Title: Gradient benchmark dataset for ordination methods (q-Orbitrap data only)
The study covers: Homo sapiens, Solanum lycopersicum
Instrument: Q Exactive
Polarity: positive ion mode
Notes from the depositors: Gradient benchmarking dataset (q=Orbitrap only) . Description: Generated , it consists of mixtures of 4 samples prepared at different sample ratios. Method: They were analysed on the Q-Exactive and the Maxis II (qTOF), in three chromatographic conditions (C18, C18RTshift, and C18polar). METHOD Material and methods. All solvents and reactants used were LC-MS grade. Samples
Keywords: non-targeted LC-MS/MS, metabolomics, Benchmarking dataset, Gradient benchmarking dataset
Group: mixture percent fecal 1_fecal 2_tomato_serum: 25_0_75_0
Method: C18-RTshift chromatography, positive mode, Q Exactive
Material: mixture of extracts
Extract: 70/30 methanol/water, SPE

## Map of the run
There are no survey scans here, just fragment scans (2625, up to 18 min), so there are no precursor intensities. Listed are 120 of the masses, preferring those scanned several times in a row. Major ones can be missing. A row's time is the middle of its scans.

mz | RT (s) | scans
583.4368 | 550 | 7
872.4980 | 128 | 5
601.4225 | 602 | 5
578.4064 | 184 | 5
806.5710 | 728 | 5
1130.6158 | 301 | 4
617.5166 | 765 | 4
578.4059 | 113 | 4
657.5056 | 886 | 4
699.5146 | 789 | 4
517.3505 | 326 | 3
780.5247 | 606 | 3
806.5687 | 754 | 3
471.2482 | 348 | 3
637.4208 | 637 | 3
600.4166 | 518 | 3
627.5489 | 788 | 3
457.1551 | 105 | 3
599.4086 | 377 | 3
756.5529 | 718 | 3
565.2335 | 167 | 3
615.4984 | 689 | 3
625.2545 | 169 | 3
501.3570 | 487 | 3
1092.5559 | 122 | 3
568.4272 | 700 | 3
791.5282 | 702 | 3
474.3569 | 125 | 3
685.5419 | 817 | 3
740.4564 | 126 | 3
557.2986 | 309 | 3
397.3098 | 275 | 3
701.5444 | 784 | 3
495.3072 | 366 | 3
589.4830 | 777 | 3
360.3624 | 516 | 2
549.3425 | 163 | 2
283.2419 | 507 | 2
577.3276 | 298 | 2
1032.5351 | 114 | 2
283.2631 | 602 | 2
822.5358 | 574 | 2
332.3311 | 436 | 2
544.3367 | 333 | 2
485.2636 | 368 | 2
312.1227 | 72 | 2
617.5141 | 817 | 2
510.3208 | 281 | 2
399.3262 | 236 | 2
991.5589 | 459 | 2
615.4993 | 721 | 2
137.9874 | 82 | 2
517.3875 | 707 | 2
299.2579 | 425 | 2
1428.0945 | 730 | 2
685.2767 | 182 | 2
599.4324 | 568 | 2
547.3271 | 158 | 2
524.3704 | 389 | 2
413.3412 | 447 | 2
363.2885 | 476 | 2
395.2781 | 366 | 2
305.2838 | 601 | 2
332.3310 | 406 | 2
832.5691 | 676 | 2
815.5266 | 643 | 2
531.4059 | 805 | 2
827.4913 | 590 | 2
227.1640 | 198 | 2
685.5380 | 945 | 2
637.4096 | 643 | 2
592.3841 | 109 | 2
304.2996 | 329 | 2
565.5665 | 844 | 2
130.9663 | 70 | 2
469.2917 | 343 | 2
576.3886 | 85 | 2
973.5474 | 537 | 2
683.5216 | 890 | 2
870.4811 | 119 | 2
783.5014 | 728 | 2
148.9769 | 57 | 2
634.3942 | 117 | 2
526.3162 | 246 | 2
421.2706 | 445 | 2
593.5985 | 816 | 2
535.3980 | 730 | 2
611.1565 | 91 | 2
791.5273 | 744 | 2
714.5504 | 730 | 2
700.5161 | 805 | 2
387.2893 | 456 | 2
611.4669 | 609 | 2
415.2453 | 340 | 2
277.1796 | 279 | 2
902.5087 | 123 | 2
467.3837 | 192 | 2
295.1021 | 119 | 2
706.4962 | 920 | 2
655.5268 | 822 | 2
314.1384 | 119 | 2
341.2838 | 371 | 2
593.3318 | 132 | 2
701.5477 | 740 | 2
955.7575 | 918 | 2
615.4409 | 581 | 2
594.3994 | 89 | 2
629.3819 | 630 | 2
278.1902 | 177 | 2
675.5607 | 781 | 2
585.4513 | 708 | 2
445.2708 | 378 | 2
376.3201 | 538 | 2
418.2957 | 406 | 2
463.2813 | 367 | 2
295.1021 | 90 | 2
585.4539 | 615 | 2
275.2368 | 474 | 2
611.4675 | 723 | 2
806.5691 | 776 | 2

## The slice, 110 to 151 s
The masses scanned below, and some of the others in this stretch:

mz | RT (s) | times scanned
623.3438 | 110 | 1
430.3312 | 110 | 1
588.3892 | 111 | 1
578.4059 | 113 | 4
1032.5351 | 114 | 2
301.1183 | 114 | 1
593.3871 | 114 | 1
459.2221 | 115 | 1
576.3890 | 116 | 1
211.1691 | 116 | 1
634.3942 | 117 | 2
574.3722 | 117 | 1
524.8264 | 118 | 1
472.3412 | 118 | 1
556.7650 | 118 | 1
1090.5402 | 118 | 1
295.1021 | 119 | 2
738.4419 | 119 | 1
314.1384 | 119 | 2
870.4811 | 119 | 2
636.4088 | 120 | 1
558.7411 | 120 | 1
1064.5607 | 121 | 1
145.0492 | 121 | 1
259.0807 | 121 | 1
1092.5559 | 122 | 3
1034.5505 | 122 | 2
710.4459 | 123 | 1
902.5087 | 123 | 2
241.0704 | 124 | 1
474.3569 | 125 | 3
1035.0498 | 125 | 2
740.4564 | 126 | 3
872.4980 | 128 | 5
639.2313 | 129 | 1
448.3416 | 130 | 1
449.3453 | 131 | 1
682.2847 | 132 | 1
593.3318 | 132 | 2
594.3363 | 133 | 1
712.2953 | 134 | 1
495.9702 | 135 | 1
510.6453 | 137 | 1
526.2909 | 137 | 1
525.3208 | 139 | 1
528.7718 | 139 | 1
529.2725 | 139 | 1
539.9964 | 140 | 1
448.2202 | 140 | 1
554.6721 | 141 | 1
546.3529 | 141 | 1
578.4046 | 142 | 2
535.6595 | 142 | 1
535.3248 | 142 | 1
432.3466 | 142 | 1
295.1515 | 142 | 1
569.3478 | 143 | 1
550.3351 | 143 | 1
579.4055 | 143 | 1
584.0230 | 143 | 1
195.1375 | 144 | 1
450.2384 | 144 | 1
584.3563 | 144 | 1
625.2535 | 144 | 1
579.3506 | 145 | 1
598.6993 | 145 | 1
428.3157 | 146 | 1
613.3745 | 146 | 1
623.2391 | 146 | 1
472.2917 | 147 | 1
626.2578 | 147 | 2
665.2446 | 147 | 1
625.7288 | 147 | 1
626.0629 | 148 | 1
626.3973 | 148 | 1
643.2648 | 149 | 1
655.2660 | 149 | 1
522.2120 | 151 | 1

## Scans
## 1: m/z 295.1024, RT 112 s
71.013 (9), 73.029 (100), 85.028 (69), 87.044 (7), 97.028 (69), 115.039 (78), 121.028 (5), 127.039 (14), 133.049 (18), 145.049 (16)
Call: Ion formula C11H19O9+; adduct and structure open. Confidence 1.00.
Assigned peaks: 145.049: C6H9O4+ loss of C5H10O5; 133.049: C5H9O4+ loss of C6H10O5; 127.039: C6H7O3+ loss of C5H12O6; 121.028: C7H5O2+; 115.039: C5H7O3+ loss of C6H12O6; 97.028: C5H5O2+ loss of C6H14O7; 87.044: C4H7O2+; 85.028: C4H5O2+; 73.029: C3H5O2+; 71.013: C3H3O2+

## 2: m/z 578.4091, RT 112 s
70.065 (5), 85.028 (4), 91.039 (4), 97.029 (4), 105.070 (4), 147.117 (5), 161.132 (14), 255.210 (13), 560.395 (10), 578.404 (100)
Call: Low-mass fragments fit 161.132 C12H17+, 105.070 C8H9+, 97.029 C5H5O2+, 91.039 C3H7O3+, 85.028 C4H5O2+, 70.065 C4H8N+. Often a marker: 70.065 (proline immonium); isomers are possible. Formula: undetermined. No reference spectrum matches.

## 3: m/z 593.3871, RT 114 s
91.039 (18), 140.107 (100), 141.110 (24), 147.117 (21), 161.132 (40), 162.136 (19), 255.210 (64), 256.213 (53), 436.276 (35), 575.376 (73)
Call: Ion C33H54NO8+, likely [M+H]+ of C33H53NO8; structure open. Confidence 0.89. Class: Steroids and steroid derivatives. The selected precursor is its M+1 isotope peak.

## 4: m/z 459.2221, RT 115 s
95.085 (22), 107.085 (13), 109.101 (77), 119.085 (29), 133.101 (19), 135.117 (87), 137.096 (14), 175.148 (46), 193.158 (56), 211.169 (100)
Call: Tentatively CC1=CC(=O)CC(C)(C)C1CCC(C)OC1OC(COC(=O)CC(=O)O)C(O)C(O)C1O or a related isomer (C22H34O10, [M+H]+). Confidence 0.52. Class: Fatty Acyls.
Candidates for C22H34O10 [M+H]+, with the chance of each: CC1=CC(=O)CC(C)(C)C1CCC(C)OC1OC(COC(=O)CC(=O)O)C(O)C(O)C1O: 0.40; none of these: 0.60
Assigned peaks: 211.169: C13H23O2+; 193.158: C13H21O+; 175.148: C13H19+; 137.096: C9H13O+; 119.085: C9H11+; 109.101: C8H13+; 107.085: C8H11+; 95.085: C7H11+

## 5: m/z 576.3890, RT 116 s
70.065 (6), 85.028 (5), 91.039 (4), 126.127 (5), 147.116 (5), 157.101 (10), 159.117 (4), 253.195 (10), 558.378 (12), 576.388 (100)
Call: Ion formula C33H54NO7+; adduct and structure open. Confidence 1.00. Class: Steroids and steroid derivatives.
Assigned peaks: 576.388: C33H54NO7+ (precursor); 558.378: C33H52NO6+ loss of H2O; 253.195: C19H25+; 159.117: C12H15+; 157.101: C12H13+; 126.127: C8H16N+; 91.039: C3H7O3+; 85.028: C4H5O2+; 70.065: C4H8N+

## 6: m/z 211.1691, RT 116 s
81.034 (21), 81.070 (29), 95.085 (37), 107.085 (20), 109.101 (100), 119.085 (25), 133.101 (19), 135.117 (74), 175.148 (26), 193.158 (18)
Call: Ion formula C13H23O2+; adduct and structure open. Confidence 1.00.
Assigned peaks: 193.158: C13H21O+ loss of H2O; 175.148: C13H19+ loss of 2 H2O; 109.101: C8H13+ loss of C5H10O2; 107.085: C8H11+ loss of C5H12O2; 95.085: C7H11+ loss of C6H12O2; 81.070: C6H9+ loss of C7H14O2; 81.034: C5H5O+ loss of C8H18O

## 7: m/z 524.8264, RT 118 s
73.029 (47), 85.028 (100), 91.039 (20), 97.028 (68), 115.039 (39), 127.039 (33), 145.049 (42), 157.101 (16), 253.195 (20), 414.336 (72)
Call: Low-mass fragments fit 157.101 C12H13+, 145.049 C6H9O4+, 127.039 C6H7O3+, 115.039 C5H7O3+, 97.028 C5H5O2+, 91.039 C3H7O3+, 85.028 C4H5O2+, 73.029 C3H5O2+. Formula: undetermined. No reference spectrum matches.

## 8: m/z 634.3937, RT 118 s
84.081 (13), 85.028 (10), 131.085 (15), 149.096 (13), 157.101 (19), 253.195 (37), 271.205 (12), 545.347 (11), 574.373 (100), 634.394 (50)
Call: Ion C35H56NO9+, likely [M+H]+ of C35H55NO9; structure open. Confidence 0.96. Class: Steroids and steroid derivatives.
Candidates for C35H55NO9 [M+H]+, with the chance of each: CC(=O)OC1CC(C)CNC12OC1CC3C4CC=C5CC(OC6OC(CO)C(O)C(O)C6O)CCC5(C)C4CCC3(C)C1C2C (in silico): 0.15; CC(=O)OC1CC2C(CC=C3CC(OC4OC(CO)C(O)C(O)C4O)CCC32C)C2CCC(C(C)(O)C3=NCC(C)CC3)C12C: 0.04; none of these: 0.81
Assigned peaks: 634.394: C35H56NO9+ (precursor); 574.373: C33H52NO7+ loss of C2H4O2; 545.347: C32H49O7+ loss of C3H7NO2; 271.205: C19H27O+; 253.195: C19H25+; 157.101: C12H13+; 149.096: C10H13O+; 131.085: C10H11+; 85.028: C4H5O2+; 84.081: C5H10N+

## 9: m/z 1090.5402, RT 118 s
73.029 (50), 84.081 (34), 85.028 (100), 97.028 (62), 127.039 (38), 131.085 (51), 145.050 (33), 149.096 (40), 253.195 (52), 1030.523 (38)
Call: Low-mass fragments fit 149.096 C10H13O+, 145.050 C6H9O4+, 131.085 C10H11+, 127.039 C6H7O3+, 97.028 C5H5O2+, 85.028 C4H5O2+, 84.081 C5H10N+, 73.029 C3H5O2+. Often a marker: 84.081 (lysine or pipecolate immonium); isomers are possible. Formula: undetermined. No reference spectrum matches. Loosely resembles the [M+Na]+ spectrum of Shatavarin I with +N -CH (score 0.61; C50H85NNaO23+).

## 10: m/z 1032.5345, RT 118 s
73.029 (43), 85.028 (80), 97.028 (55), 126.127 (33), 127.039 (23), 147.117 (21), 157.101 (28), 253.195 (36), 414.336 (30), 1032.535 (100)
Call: Ion formula C50H82NO21+; adduct and structure open. Confidence 0.95. Class: Steroids and steroid derivatives.
Assigned peaks: 1032.535: C50H82NO21+ (precursor); 414.336: C27H44NO2+; 253.195: C19H25+; 157.101: C12H13+; 127.039: C6H7O3+; 126.127: C8H16N+; 97.028: C5H5O2+; 85.028: C4H5O2+; 73.029: C3H5O2+

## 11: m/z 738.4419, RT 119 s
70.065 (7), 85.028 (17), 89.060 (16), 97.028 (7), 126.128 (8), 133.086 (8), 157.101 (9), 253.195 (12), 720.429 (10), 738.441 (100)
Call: Tentatively CC1CCC2(NC1)OC1CC3C4CC=C5CC(OC6OC(CO)C(O)C(OC7OC(CO)C(O)C(O)C7O)C6O)CCC5(C)C4CCC3(C)C1C2C or a related isomer (C39H63NO12, [M+H]+). Confidence 0.51.
Candidates for C39H63NO12 [M+H]+, with the chance of each: CC1CCC2(NC1)OC1CC3C4CC=C5CC(OC6OC(CO)C(O)C(OC7OC(CO)C(O)C(O)C7O)C6O)CCC5(C)C4CCC3(C)C1C2C: 0.21; CC1CCC2(NC1)OC1CC3C4CC=C5CC(OC6OC(CO)C(OC7OC(CO)C(O)C(O)C7O)C(O)C6O)CCC5(C)C4CCC3(C)C1C2C (in silico): 0.06; none of these: 0.73
Assigned peaks: 738.441: C39H64NO12+ (precursor); 720.429: C39H62NO11+ loss of H2O; 253.195: C19H25+; 157.101: C12H13+; 126.128: C8H16N+; 97.028: C5H5O2+; 89.060: C4H9O2+; 85.028: C4H5O2+; 70.065: C4H8N+

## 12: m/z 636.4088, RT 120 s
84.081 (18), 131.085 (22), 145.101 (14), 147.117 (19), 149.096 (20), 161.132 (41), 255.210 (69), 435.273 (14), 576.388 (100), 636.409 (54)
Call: Ion C35H58NO9+, likely [M+H]+ of C35H57NO9; structure open. Confidence 0.94. Class: Steroids and steroid derivatives.
Candidates for C35H57NO9 [M+H]+, with the chance of each: CC(=O)OC1CC(C)CNC12OC1CC3C4CCC5CC(OC6OC(CO)C(O)C(O)C6O)CCC5(C)C4CCC3(C)C1C2C (in silico): 0.18; none of these: 0.82
Assigned peaks: 636.409: C35H58NO9+ (precursor); 576.388: C33H54NO7+ loss of C2H4O2; 435.273: C25H39O6+; 255.210: C19H27+; 161.132: C12H17+; 149.096: C10H13O+; 145.101: C11H13+; 131.085: C10H11+; 84.081: C5H10N+

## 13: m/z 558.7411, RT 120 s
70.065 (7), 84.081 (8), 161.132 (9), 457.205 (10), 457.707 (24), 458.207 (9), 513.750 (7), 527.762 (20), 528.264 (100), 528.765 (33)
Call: Low-mass fragments fit 161.132 C12H17+, 84.081 C5H10N+, 70.065 C4H8N+. Formula: undetermined. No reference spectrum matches.

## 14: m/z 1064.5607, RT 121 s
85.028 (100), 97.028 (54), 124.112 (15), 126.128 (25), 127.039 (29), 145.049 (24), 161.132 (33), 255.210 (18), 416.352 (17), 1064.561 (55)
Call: Tentatively CC1CCC2(NC1)OC1CC3C4CCC5CC(OC6OC(CO)C(OC7OC(CO)C(O)C(OC8OC(CO)C(O)C(O)C8O)C7OC7OC(CO)C(O)C(O)C7O)C(O)C6O)CCC5(C)C4CCC3(C)C1C2C or a related isomer (C51H85NO22, [M+H]+). Confidence 0.52. Class: Steroids and steroid derivatives.
Assigned peaks: 1064.561: C51H86NO22+ (precursor); 416.352: C27H46NO2+; 255.210: C19H27+; 161.132: C12H17+; 145.049: C6H9O4+; 127.039: C6H7O3+; 126.128: C8H16N+; 124.112: C8H14N+; 97.028: C5H5O2+; 85.028: C4H5O2+

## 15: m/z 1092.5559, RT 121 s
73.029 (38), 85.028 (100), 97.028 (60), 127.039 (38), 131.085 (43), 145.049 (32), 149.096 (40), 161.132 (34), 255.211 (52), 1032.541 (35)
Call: Tentative composition C52H86NO23+. Confidence 0.53.
Candidates for C52H85NO23 [M+H]+, with the chance of each: CC(=O)OC1CC(C)CNC12OC1CC3C4CCC5CC(OC6OC(CO)C(OC7OC(CO)C(O)C(OC8OCC(O)C(O)C8O)C7OC7OC(CO)C(O)C(O)C7O)C(O)C6O)CCC5(C)C4CCC3(C)C1C2C: 0.30; none of these: 0.70
Assigned peaks: 255.211: C19H27+; 161.132: C12H17+; 149.096: C10H13O+; 145.049: C6H9O4+; 131.085: C10H11+; 127.039: C6H7O3+; 97.028: C5H5O2+; 85.028: C4H5O2+; 73.029: C3H5O2+

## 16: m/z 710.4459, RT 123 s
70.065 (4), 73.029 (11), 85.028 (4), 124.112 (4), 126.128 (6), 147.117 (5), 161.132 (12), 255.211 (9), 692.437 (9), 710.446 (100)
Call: Tentatively CC1CCC2(NC1)OC1CC3C4CCC5CC(OC6OC(CO)C(OC7OCC(O)C(O)C7O)C(O)C6O)CCC5(C)C4CCC3(C)C1C2C or a related isomer (C38H63NO11, [M+H]+). Confidence 0.51. Class: Steroids and steroid derivatives.
Candidates for C38H63NO11 [M+H]+, with the chance of each: CC1CCC2(NC1)OC1CC3C4CCC5CC(OC6OC(CO)C(OC7OCC(O)C(O)C7O)C(O)C6O)CCC5(C)C4CCC3(C)C1C2C: 0.18; CC1CCC2(NC1)OC1CC3C4CCC5CC(OC6OC(CO)C(O)C(OC7OCC(O)C(O)C7O)C6O)CCC5(C)C4CCC3(C)C1C2C: 0.04; CC1CCC2(NC1)OC1CC3C4CCC5CC(OC6OC(COC7OCC(O)C(O)C7O)C(O)C(O)C6O)CCC5(C)C4CCC3(C)C1C2C: 0.03; none of these: 0.75
Assigned peaks: 710.446: C38H64NO11+ (precursor); 692.437: C38H62NO10+ loss of H2O; 255.211: C19H27+; 161.132: C12H17+; 126.128: C8H16N+; 124.112: C8H14N+; 85.028: C4H5O2+; 73.029: C3H5O2+; 70.065: C4H8N+

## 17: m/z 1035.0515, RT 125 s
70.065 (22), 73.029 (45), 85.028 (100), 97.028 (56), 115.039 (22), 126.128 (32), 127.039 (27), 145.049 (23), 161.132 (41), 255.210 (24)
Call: Low-mass fragments fit 161.132 C12H17+, 145.049 C6H9O4+, 127.039 C6H7O3+, 126.128 C8H16N+, 115.039 C5H7O3+, 97.028 C5H5O2+, 85.028 C4H5O2+, 73.029 C3H5O2+, 70.065 C4H8N+. Often a marker: 70.065 (proline immonium); isomers are possible. Formula: undetermined. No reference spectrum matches.

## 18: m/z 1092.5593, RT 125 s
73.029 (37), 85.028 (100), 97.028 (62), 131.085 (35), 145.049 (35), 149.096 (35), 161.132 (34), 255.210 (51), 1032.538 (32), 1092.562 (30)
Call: Tentative composition C52H86NO23+. Confidence 0.53.
Candidates for C52H85NO23 [M+H]+, with the chance of each: CC(=O)OC1CC(C)CNC12OC1CC3C4CCC5CC(OC6OC(CO)C(OC7OC(CO)C(O)C(OC8OCC(O)C(O)C8O)C7OC7OC(CO)C(O)C(O)C7O)C(O)C6O)CCC5(C)C4CCC3(C)C1C2C: 0.30; none of these: 0.70
Assigned peaks: 1092.562: C52H86NO23+ (precursor); 1032.538: C50H82NO21+ loss of C2H4O2; 255.210: C19H27+; 161.132: C12H17+; 149.096: C10H13O+; 145.049: C6H9O4+; 131.085: C10H11+; 97.028: C5H5O2+; 85.028: C4H5O2+; 73.029: C3H5O2+

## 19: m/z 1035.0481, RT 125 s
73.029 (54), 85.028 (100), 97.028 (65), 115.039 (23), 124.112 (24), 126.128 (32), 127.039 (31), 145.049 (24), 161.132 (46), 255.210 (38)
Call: Low-mass fragments fit 161.132 C12H17+, 145.049 C6H9O4+, 127.039 C6H7O3+, 126.128 C8H16N+, 124.112 C8H14N+, 115.039 C5H7O3+, 97.028 C5H5O2+, 85.028 C4H5O2+, 73.029 C3H5O2+. Formula: undetermined. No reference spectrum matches.

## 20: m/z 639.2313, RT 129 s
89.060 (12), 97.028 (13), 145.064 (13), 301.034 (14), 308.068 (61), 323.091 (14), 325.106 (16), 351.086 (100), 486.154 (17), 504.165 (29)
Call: Ion C36H35N2O9+, likely [M+H]+ of C36H34N2O9; structure open. Confidence 0.80.
Candidates for C36H34N2O9 [M+H]+, with the chance of each: COc1cc(C2Oc3c(OC)cc(C=CC(=O)NC=Cc4ccc(O)cc4)cc3C2C(=O)NCC(O)c2ccc(O)cc2)ccc1O (in silico): 0.07; COc1cc(C=C(Oc2ccc(C=CC(=O)NC=Cc3ccc(O)cc3)cc2OC)C(=O)NCC(O)c2ccc(O)cc2)ccc1O (in silico): 0.05; none of these: 0.88
Assigned peaks: 504.165: C28H26NO8+ loss of C8H9NO; 486.154: C28H24NO7+ loss of C8H11NO2; 351.086: C20H15O6+; 325.106: C19H17O5+; 323.091: C19H15O5+; 308.068: C18H12O5+•; 301.034: C15H9O7+; 145.064: C10H9O+; 97.028: C5H5O2+

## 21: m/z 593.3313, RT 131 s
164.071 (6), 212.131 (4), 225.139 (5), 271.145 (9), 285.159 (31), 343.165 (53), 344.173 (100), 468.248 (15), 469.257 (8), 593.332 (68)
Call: Ion C33H45N4O6+, likely [M+H]+ of C33H44N4O6; structure open. Confidence 0.74. Class: Tetrapyrroles and derivatives.
Candidates for C33H44N4O6 [M+H]+, with the chance of each: CCC1=C(C)C(CC2=NC(=Cc3[nH]c(CC4NC(=O)C(C)C4CC)c(C)c3CCC(=O)O)C(CCC(=O)O)=C2C)NC1=O (in silico): 0.17; none of these: 0.83
Assigned peaks: 593.332: C33H45N4O6+ (precursor); 468.248: C26H34N3O5+ loss of C7H11NO; 344.173: C19H24N2O4+•; 343.165: C19H23N2O4+; 285.159: C17H21N2O2+; 271.145: C16H19N2O2+; 225.139: C15H17N2+; 164.071: C9H10NO2+

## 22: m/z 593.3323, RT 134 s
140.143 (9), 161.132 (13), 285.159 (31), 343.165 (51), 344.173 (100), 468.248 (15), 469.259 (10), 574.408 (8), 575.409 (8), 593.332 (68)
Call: Ion C33H45N4O6+, likely [M+H]+ of C33H44N4O6; structure open. Confidence 0.70.
Candidates for C33H44N4O6 [M+H]+, with the chance of each: CCC1=C(C)C(CC2=NC(=Cc3[nH]c(CC4NC(=O)C(C)C4CC)c(C)c3CCC(=O)O)C(CCC(=O)O)=C2C)NC1=O (in silico): 0.17; none of these: 0.83
Assigned peaks: 593.332: C33H45N4O6+ (precursor); 469.259: C28H37O6+ loss of C5H8N4; 468.248: C26H34N3O5+ loss of C7H11NO; 344.173: C19H24N2O4+•; 343.165: C19H23N2O4+; 285.159: C17H21N2O2+; 161.132: C12H17+; 140.143: C9H18N+

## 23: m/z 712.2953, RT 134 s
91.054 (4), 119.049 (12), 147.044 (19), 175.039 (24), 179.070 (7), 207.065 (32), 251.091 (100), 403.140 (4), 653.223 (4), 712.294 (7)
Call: Candidate ion formulas, none certain: C37H46NO13+ 0.42. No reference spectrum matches.

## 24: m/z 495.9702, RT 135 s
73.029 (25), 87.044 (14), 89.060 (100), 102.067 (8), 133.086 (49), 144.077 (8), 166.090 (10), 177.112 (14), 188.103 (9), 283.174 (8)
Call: Low-mass fragments fit 89.060 C4H9O2+, 87.044 C4H7O2+, 73.029 C3H5O2+. Often a marker: 89.060 (polyethylene glycol unit); isomers are possible. Formula: undetermined. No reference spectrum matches.

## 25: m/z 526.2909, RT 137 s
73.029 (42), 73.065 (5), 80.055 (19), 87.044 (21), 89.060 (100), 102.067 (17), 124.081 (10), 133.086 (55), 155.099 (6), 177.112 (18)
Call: Low-mass fragments fit 89.060 C4H9O2+, 87.044 C4H7O2+, 73.065 C4H9O+, 73.029 C3H5O2+. Often a marker: 89.060 (polyethylene glycol unit); isomers are possible. Formula: undetermined. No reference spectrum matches.

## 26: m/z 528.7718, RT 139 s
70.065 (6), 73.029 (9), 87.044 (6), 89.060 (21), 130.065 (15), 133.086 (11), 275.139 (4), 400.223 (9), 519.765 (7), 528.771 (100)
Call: Low-mass fragments fit 130.065 C9H8N+, 89.060 C4H9O2+, 87.044 C4H7O2+, 73.029 C3H5O2+, 70.065 C4H8N+. Often a marker: 130.065 (indole methylene), 89.060 (polyethylene glycol unit), 70.065 (proline immonium); isomers are possible. Formula: undetermined. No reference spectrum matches.

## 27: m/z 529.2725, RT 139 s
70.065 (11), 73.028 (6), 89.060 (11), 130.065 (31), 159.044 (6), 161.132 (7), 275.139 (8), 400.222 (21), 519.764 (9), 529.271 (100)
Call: Low-mass fragments fit 161.132 C12H17+, 130.065 C9H8N+, 89.060 C4H9O2+, 73.028 C3H5O2+, 70.065 C4H8N+. Often a marker: 130.065 (indole methylene), 89.060 (polyethylene glycol unit), 70.065 (proline immonium); isomers are possible. Formula: undetermined. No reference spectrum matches.

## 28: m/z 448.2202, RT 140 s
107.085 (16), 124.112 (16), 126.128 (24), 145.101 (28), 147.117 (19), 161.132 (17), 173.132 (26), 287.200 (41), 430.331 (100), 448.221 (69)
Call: Low-mass fragments fit 173.132 C13H17+, 161.132 C12H17+, 145.101 C11H13+, 126.128 C8H16N+, 124.112 C8H14N+, 107.085 C8H11+. Formula: undetermined. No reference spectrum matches.

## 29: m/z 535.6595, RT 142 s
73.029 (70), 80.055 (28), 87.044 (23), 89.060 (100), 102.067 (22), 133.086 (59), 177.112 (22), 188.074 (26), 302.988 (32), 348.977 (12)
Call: Low-mass fragments fit 89.060 C4H9O2+, 87.044 C4H7O2+, 73.029 C3H5O2+. Often a marker: 89.060 (polyethylene glycol unit); isomers are possible. Formula: undetermined. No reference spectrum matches.

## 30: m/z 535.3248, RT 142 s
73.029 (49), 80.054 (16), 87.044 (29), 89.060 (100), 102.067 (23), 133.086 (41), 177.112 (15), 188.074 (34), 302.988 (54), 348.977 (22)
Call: Low-mass fragments fit 89.060 C4H9O2+, 87.044 C4H7O2+, 73.029 C3H5O2+. Often a marker: 89.060 (polyethylene glycol unit); isomers are possible. Formula: undetermined. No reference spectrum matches.

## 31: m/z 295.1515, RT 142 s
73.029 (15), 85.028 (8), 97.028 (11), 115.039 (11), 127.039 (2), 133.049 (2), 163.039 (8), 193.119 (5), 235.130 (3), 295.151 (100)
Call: Precursor loses C2H4O2 to 235.130. Low-mass fragments fit 133.049 C5H9O4+, 127.039 C6H7O3+, 115.039 C5H7O3+, 97.028 C5H5O2+, 85.028 C4H5O2+, 73.029 C3H5O2+. Candidate ion formulas, none certain: C14H24NaO5+ 0.19. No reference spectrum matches.

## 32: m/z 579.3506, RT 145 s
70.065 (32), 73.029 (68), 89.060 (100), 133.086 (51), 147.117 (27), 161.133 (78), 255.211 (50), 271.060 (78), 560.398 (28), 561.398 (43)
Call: Low-mass fragments fit 161.133 C12H17+, 89.060 C4H9O2+, 73.029 C3H5O2+, 70.065 C4H8N+. Often a marker: 89.060 (polyethylene glycol unit), 70.065 (proline immonium); isomers are possible. Formula: undetermined. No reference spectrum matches.

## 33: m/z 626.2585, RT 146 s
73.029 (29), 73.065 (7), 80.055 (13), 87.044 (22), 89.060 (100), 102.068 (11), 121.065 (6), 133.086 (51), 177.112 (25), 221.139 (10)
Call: Tentative composition C36H37N2O8+. The selected precursor is its M+1 isotope peak. Confidence 0.72.

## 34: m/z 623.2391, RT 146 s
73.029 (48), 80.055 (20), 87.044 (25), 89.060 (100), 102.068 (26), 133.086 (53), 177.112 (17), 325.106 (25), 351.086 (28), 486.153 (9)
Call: Ion C36H35N2O8+, likely [M+H]+ of C36H34N2O8; structure open. This scan alone may not settle the call. Confidence 0.83.
Assigned peaks: 486.153: C28H24NO7+ loss of C8H11NO; 351.086: C20H15O6+; 325.106: C19H17O5+; 87.044: C4H7O2+; 73.029: C3H5O2+

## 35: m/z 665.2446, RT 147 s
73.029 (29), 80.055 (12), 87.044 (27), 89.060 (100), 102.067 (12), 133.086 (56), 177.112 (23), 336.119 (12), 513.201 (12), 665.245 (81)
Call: Ion C36H38N2NaO9+, likely [M+Na]+ of C36H38N2O9; structure open. This ion alone may not settle the call. Confidence 0.76.
Assigned peaks: 665.245: C36H38N2NaO9+ (precursor); 336.119: C18H19NNaO4+; 87.044: C4H7O2+; 73.029: C3H5O2+

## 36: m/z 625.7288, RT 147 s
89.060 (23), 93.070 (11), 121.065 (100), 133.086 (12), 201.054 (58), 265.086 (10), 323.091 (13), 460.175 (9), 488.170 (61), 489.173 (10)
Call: Low-mass fragments fit 121.065 C8H9O+, 93.070 C7H9+, 89.060 C4H9O2+. Often a marker: 89.060 (polyethylene glycol unit); isomers are possible. Formula: undetermined. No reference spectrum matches.

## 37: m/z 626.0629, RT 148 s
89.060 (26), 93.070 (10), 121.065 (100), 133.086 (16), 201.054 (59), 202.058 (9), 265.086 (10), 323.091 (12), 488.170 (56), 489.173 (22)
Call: Low-mass fragments fit 121.065 C8H9O+, 93.070 C7H9+, 89.060 C4H9O2+. Often a marker: 89.060 (polyethylene glycol unit); isomers are possible. Formula: undetermined. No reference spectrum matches.

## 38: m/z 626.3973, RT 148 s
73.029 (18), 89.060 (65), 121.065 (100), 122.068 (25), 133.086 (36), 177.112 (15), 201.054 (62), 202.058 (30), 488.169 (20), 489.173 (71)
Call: Low-mass fragments fit 121.065 C8H9O+, 89.060 C4H9O2+, 73.029 C3H5O2+. Often a marker: 89.060 (polyethylene glycol unit); isomers are possible. Formula: undetermined. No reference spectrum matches.

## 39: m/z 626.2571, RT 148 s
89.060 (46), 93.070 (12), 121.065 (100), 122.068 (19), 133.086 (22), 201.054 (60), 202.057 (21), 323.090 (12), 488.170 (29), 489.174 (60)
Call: Low-mass fragments fit 121.065 C8H9O+, 93.070 C7H9+, 89.060 C4H9O2+. Often a marker: 89.060 (polyethylene glycol unit); isomers are possible. Formula: undetermined. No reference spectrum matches.

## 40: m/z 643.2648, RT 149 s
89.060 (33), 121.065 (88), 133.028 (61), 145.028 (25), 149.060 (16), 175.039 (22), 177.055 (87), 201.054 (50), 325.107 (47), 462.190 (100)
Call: Appears at about the same time as scan 35, and the two masses fit one molecule, C36H38N2O9, as [M+Na]+ there and [M+H]+ here. Tentatively Cannabisin E, COc1cc(C(O)C(Oc2ccc(C=CC(=O)NCCc3ccc(O)cc3)cc2OC)C(=O)NCCc2ccc(O)cc2)ccc1O or a related isomer (C36H38N2O9, [M+H]+). Confidence 0.52.
Candidates for C36H38N2O9 [M+H]+, with the chance of each: Cannabisin E, COc1cc(C(O)C(Oc2ccc(C=CC(=O)NCCc3ccc(O)cc3)cc2OC)C(=O)NCCc2ccc(O)cc2)ccc1O: 0.35; COc1cc(C=CC(=O)NCCc2ccc(O)cc2)cc(OC(C(=O)NCCc2ccc(O)cc2)C(O)c2ccc(O)c(OC)c2)c1: 0.11; none of these: 0.54
Assigned peaks: 462.190: C27H28NO6+ loss of C9H11NO3; 325.107: C19H17O5+; 201.054: C12H9O3+; 177.055: C10H9O3+; 175.039: C10H7O3+; 149.060: C9H9O2+; 145.028: C9H5O2+; 133.028: C8H5O2+; 121.065: C8H9O+

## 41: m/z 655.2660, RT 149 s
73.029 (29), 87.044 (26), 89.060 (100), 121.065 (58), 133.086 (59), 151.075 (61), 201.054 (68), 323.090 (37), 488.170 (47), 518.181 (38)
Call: Low-mass fragments fit 151.075 C9H11O2+, 121.065 C8H9O+, 89.060 C4H9O2+, 87.044 C4H7O2+, 73.029 C3H5O2+. Often a marker: 89.060 (polyethylene glycol unit); isomers are possible. Formula: undetermined. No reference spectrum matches.

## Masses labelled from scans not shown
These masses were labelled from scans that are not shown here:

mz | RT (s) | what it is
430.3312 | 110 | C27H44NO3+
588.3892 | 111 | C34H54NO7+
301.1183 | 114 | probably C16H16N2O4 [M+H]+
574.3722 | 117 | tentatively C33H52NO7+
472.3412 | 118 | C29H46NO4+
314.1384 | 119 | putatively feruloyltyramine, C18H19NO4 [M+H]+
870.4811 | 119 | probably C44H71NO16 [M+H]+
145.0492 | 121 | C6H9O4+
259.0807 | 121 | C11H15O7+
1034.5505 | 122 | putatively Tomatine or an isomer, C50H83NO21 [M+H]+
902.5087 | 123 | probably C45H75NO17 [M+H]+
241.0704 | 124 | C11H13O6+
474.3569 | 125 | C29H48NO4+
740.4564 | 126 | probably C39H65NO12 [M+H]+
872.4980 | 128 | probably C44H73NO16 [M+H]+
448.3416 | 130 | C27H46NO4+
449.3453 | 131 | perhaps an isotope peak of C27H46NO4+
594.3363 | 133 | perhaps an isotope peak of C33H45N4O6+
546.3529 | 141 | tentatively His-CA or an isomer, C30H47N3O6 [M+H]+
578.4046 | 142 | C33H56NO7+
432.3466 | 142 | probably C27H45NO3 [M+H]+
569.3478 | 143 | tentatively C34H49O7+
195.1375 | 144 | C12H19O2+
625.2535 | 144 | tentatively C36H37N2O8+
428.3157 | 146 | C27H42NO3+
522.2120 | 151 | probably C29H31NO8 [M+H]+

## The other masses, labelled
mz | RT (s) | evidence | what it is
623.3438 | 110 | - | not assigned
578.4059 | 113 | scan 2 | not assigned
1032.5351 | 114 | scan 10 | C50H82NO21+
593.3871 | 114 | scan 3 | perhaps an isotope peak of C33H54NO8+
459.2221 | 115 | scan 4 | tentatively CC1=CC(=O)CC(C)(C)C1CCC(C)OC1OC(COC(=O)CC(=O)O)C(O)C(O)C1O or an isomer, C22H34O10 [M+H]+
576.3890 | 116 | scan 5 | C33H54NO7+
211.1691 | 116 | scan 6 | C13H23O2+
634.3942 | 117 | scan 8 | probably C35H55NO9 [M+H]+
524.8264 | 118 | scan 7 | not assigned
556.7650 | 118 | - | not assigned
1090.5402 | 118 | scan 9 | not assigned
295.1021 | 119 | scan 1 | C11H19O9+
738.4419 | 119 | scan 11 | tentatively CC1CCC2(NC1)OC1CC3C4CC=C5CC(OC6OC(CO)C(O)C(OC7OC(CO)C(O)C(O)C7O)C6O)CCC5(C)C4CCC3(C)C1C2C or an isomer, C39H63NO12 [M+H]+
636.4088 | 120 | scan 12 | probably C35H57NO9 [M+H]+
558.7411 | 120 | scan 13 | not assigned
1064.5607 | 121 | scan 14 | tentatively CC1CCC2(NC1)OC1CC3C4CCC5CC(OC6OC(CO)C(OC7OC(CO)C(O)C(OC8OC(CO)C(O)C(O)C8O)C7OC7OC(CO)C(O)C(O)C7O)C(O)C6O)CCC5(C)C4CCC3(C)C1C2C or an isomer, C51H85NO22 [M+H]+
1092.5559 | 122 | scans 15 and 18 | tentatively C52H86NO23+
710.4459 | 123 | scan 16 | tentatively CC1CCC2(NC1)OC1CC3C4CCC5CC(OC6OC(CO)C(OC7OCC(O)C(O)C7O)C(O)C6O)CCC5(C)C4CCC3(C)C1C2C or an isomer, C38H63NO11 [M+H]+
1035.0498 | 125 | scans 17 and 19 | not assigned
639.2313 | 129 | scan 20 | probably C36H34N2O9 [M+H]+
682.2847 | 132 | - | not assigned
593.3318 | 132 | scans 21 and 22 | probably C33H44N4O6 [M+H]+
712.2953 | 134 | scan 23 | not assigned
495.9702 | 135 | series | probably an ethoxylated polymer, in a series 44.026 Da apart in neutral mass
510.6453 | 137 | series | probably an ethoxylated polymer, in a series 44.026 Da apart in neutral mass
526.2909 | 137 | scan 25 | not assigned
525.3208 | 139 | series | probably an ethoxylated polymer, in a series 44.026 Da apart in neutral mass
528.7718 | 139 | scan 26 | not assigned
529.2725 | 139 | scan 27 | not assigned
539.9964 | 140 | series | probably an ethoxylated polymer, in a series 44.026 Da apart in neutral mass
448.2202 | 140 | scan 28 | not assigned
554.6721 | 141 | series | probably an ethoxylated polymer, in a series 44.026 Da apart in neutral mass
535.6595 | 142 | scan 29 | not assigned
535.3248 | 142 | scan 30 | not assigned
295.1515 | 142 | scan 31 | not assigned
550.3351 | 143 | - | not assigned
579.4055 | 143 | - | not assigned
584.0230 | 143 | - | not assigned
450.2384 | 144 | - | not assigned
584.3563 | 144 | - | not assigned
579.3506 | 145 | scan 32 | not assigned
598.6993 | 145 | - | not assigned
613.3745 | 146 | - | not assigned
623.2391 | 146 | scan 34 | probably C36H34N2O8 [M+H]+
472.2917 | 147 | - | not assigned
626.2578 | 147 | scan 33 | perhaps an isotope peak of C36H37N2O8+
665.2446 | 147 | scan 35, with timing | probably [M+Na]+ of the molecule that gives 643.2648 (tentatively Cannabisin E or an isomer)
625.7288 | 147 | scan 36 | not assigned
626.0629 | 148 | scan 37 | not assigned
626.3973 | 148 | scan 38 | not assigned
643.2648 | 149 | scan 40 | tentatively Cannabisin E or an isomer, C36H38N2O9 [M+H]+
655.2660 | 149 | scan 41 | not assigned

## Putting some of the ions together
- At 149 s, 2 masses probably come from one molecule, tentatively Cannabisin E or an isomer (C36H38N2O9): 643.2648 [M+H]+ and 665.2446 [M+Na]+.